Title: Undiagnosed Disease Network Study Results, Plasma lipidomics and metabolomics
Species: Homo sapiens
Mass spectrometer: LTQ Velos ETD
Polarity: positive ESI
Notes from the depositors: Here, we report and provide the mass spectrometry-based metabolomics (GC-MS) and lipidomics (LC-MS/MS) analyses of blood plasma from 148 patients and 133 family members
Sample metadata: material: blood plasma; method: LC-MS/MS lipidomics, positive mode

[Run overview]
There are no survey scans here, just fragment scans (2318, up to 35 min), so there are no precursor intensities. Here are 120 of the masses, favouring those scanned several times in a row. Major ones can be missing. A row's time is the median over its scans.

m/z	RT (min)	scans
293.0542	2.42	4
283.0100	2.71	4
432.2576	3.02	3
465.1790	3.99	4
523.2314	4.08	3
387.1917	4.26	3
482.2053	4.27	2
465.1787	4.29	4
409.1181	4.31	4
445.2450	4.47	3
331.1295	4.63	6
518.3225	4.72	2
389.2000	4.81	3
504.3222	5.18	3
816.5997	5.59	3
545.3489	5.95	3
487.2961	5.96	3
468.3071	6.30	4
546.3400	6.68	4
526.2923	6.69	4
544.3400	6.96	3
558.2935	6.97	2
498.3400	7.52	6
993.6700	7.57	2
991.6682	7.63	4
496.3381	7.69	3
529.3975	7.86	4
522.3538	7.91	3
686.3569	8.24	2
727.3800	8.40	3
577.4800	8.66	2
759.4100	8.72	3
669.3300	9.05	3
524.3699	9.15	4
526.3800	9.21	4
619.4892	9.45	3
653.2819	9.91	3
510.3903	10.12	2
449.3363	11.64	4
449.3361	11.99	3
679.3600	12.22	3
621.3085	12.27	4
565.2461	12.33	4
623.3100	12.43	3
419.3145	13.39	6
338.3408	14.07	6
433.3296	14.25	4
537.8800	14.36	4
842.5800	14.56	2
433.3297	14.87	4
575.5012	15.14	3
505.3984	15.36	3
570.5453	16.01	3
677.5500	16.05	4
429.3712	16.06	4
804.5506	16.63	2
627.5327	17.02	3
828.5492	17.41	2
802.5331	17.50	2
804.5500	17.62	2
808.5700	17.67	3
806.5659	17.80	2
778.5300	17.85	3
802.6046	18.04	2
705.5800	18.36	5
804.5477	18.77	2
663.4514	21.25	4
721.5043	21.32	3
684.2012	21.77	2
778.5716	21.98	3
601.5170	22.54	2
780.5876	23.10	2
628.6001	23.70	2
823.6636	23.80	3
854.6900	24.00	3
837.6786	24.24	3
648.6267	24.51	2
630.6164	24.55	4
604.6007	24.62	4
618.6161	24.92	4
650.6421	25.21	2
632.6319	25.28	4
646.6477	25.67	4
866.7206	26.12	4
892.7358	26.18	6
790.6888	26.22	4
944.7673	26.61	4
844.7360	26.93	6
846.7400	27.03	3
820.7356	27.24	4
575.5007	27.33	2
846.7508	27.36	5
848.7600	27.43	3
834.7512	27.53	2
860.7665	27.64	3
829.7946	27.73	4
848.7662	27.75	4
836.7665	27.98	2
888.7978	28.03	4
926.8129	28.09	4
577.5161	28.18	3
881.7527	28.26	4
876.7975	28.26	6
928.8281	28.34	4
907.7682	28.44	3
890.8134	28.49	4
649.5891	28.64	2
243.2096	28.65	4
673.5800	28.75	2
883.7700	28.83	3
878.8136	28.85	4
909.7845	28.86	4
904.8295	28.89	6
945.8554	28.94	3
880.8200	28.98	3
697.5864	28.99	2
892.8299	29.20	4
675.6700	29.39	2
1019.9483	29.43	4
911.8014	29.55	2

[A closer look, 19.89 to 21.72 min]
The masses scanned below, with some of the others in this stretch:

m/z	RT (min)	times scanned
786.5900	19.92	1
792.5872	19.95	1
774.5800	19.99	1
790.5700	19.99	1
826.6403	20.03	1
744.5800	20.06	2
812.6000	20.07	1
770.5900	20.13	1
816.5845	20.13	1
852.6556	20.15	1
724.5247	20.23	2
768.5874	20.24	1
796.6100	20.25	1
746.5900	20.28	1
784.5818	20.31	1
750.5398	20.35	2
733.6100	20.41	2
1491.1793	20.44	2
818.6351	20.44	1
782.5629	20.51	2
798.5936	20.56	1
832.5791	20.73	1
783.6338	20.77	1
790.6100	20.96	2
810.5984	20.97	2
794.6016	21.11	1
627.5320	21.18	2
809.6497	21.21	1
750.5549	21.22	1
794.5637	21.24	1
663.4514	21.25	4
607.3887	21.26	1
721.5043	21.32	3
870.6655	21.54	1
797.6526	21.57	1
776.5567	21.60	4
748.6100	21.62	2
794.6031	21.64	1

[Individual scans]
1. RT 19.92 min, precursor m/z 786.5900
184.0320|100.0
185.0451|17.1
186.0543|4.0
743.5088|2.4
Best ion formula, uncertain: C44H83NO8P+. The selected precursor is its M+2 isotope peak.

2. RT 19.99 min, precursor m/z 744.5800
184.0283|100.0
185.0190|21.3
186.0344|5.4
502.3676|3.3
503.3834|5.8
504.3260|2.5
Best ion formula, uncertain: C42H81NO7P+. The selected precursor is its M+2 isotope peak.

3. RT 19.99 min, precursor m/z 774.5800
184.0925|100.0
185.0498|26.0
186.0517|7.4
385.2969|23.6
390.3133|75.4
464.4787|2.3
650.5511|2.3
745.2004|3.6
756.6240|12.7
Best ion formula, uncertain: C46H81NO6P+. This scan alone may not settle the call.

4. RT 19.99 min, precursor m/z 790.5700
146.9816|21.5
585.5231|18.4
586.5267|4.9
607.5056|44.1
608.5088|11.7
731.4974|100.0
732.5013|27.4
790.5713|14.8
Ion C44H82NNaO7P+, likely [M+Na]+ of C44H82NO7P; structure open. Class: Glycerophospholipids.
Peak formulas, by exact mass: 146.9816 = C2H5NaO4P+; 585.5231 = C39H69O3+; 731.4974 = C41H73NaO7P+; 790.5713 = precursor

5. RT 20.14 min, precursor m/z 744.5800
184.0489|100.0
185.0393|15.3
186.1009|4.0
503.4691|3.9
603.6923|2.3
Best ion formula, uncertain: C42H81NO7P+. The selected precursor is its M+2 isotope peak.

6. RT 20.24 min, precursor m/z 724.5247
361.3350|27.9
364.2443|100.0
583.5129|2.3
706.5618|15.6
Best ion formula, uncertain: C41H75NO7P+. This scan alone may not settle the call.

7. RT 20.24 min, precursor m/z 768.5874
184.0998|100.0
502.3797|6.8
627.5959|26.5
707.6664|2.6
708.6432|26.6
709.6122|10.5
Likely the lipid PC 36:2 (C44H84NO8P, [M+H-H2O]+).

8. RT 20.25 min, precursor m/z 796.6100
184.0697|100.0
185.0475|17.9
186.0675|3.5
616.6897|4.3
Best ion formula, uncertain: C46H85NO7P+. The selected precursor is its M+2 isotope peak.

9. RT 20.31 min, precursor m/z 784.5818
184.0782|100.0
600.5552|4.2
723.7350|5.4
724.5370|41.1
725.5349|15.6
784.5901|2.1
Best ion formula, uncertain: C44H83NO8P+. Much of the strong signal is not assigned to this ion.

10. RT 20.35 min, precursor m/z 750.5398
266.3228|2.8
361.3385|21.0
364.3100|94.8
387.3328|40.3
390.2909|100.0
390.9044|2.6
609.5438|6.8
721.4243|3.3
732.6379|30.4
Composition C43H77NO7P+; not identified further. Class: Glycerophospholipids. This scan alone may not settle the call.

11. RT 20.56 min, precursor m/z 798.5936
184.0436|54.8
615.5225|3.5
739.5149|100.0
Best ion formula, uncertain: C45H85NO8P+. This scan alone may not settle the call.

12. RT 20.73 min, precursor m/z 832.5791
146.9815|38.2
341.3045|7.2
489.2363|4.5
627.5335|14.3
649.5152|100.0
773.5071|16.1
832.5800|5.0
Tentatively the lipid PC 38:4 (C46H84NO8P, [M+Na]+).
Peak formulas, by exact mass: 146.9815 = C2H5NaO4P+; 341.3045 = C21H41O3+; 489.2363 = C25H39NaO6P+; 773.5071 = C43H75NaO8P+; 832.5800 = precursor

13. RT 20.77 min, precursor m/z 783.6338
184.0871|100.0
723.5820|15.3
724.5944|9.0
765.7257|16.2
Likely the lipid SM 40:3;O2 (C45H87N2O6P, [M+H]+). This scan alone may not settle the call.

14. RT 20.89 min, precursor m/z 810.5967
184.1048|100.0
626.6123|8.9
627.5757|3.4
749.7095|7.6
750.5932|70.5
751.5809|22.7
Best ion formula, uncertain: C46H85NO8P+.

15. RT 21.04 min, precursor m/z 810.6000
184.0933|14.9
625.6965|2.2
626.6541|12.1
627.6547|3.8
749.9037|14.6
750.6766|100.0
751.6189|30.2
Best ion formula, uncertain: C46H85NO8P+. Much of the strong signal is not assigned to this ion.

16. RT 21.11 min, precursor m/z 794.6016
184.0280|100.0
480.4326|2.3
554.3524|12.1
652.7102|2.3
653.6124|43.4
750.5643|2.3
Best ion formula, uncertain: C46H85NO7P+.
Peak formulas, by exact mass: 184.0280 = C8H9O3P+•

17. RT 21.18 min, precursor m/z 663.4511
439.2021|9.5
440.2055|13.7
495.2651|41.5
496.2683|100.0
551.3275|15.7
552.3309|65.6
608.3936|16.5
[M+H]+ of C42H63O4P, probably Tris(2,4-di-tert-butylphenyl)phosphate, CC(C)(C)c1ccc(OP(=O)(Oc2ccc(C(C)(C)C)cc2C(C)(C)C)Oc2ccc(C(C)(C)C)cc2C(C)(C)C)c(C(C)(C)C)c1.

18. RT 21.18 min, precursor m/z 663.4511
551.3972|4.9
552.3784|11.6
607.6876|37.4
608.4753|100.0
Composition C42H64O4P+; not identified further. This scan alone may not settle the call.

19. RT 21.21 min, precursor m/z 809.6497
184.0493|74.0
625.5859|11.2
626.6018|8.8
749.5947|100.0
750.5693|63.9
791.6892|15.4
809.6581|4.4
Tentatively the lipid SM 42:4;O2 (C47H89N2O6P, [M+H]+). This scan alone may not settle the call.
Peak formulas, by exact mass: 749.5947 = C44H82N2O5P+; 809.6581 = precursor

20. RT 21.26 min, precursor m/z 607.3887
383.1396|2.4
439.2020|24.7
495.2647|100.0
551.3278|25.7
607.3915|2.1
Ion C38H56O4P+, likely [M+H]+ of C38H55O4P; structure open. Class: Organic phosphoric acids and derivatives.
Ranked candidates for C38H55O4P [M+H]+: CC(C)(C)c1ccc(OP(=O)(Oc2ccc(C(C)(C)C)cc2C(C)(C)C)Oc2ccc(C(C)(C)C)cc2C(C)(C)C)cc1 (in silico) 0.16; (2-tert-butylphenyl) bis(2,4-ditert-butylphenyl) phosphate, CC(C)(C)c1ccc(OP(=O)(Oc2ccccc2C(C)(C)C)Oc2ccc(C(C)(C)C)cc2C(C)(C)C)c(C(C)(C)C)c1 0.04; none of these 0.80
Peak formulas, by exact mass: 439.2020 = C26H32O4P+; 495.2647 = C30H40O4P+; 551.3278 = C34H48O4P+; 607.3915 = precursor

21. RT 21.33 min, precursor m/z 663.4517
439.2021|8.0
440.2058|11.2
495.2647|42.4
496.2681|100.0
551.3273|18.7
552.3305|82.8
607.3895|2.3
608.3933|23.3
[M+H]+ of C42H63O4P, probably Tris(2,4-di-tert-butylphenyl)phosphate, CC(C)(C)c1ccc(OP(=O)(Oc2ccc(C(C)(C)C)cc2C(C)(C)C)Oc2ccc(C(C)(C)C)cc2C(C)(C)C)c(C(C)(C)C)c1. Much of the strong signal is not assigned to this ion.

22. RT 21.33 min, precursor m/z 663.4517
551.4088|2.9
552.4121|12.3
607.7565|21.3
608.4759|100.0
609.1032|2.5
Composition C42H64O4P+; not identified further. This scan alone may not settle the call.

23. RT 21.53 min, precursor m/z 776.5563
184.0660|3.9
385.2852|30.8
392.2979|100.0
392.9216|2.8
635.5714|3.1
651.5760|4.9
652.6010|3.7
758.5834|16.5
Best ion formula, uncertain: C45H79NO7P+.

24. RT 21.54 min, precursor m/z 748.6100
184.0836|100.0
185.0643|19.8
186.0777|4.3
Best ion formula, uncertain: C42H85NO7P+. The selected precursor is its M+2 isotope peak.

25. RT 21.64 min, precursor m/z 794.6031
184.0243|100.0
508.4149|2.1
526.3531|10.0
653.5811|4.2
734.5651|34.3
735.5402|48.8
Best ion formula, uncertain: C46H85NO7P+.

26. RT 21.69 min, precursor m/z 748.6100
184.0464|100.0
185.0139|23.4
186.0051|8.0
Best ion formula, uncertain: C42H85NO7P+. The selected precursor is its M+2 isotope peak.

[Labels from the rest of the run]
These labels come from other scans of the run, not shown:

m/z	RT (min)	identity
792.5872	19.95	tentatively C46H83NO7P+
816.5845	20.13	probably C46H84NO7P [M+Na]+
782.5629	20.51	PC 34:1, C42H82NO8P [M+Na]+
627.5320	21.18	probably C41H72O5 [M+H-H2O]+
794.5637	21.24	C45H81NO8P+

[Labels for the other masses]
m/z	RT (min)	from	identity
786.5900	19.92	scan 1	perhaps an isotope peak of C44H83NO8P+
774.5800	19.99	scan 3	tentatively C46H81NO6P+
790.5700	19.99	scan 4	probably C44H82NO7P [M+Na]+
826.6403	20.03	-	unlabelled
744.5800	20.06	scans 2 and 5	perhaps an isotope peak of C42H81NO7P+
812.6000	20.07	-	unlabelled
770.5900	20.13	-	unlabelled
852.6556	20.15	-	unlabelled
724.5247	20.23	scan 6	tentatively C41H75NO7P+
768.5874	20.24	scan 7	likely PC 36:2, C44H84NO8P [M+H-H2O]+
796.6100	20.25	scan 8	perhaps an isotope peak of C46H85NO7P+
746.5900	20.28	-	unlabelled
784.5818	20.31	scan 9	tentatively C44H83NO8P+ (the spectrum may be mixed)
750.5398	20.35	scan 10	probably C43H77NO7P+
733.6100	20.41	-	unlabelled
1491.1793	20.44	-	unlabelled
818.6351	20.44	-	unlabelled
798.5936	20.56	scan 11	tentatively C45H85NO8P+
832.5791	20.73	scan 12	tentatively PC 38:4, C46H84NO8P [M+Na]+
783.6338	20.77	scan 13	likely SM 40:3;O2, C45H87N2O6P [M+H]+
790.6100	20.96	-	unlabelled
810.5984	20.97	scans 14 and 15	tentatively C46H85NO8P+
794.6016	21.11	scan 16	tentatively C46H85NO7P+
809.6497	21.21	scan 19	tentatively SM 42:4;O2, C47H89N2O6P [M+H]+
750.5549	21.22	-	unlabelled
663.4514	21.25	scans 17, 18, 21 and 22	likely Tris(2,4-di-tert-butylphenyl)phosphate, C42H63O4P [M+H]+, usually a lab contaminant
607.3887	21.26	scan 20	probably C38H55O4P [M+H]+
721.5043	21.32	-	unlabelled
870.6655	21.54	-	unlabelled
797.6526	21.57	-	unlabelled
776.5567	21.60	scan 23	tentatively C45H79NO7P+
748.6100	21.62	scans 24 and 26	perhaps an isotope peak of C42H85NO7P+
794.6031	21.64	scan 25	tentatively C46H85NO7P+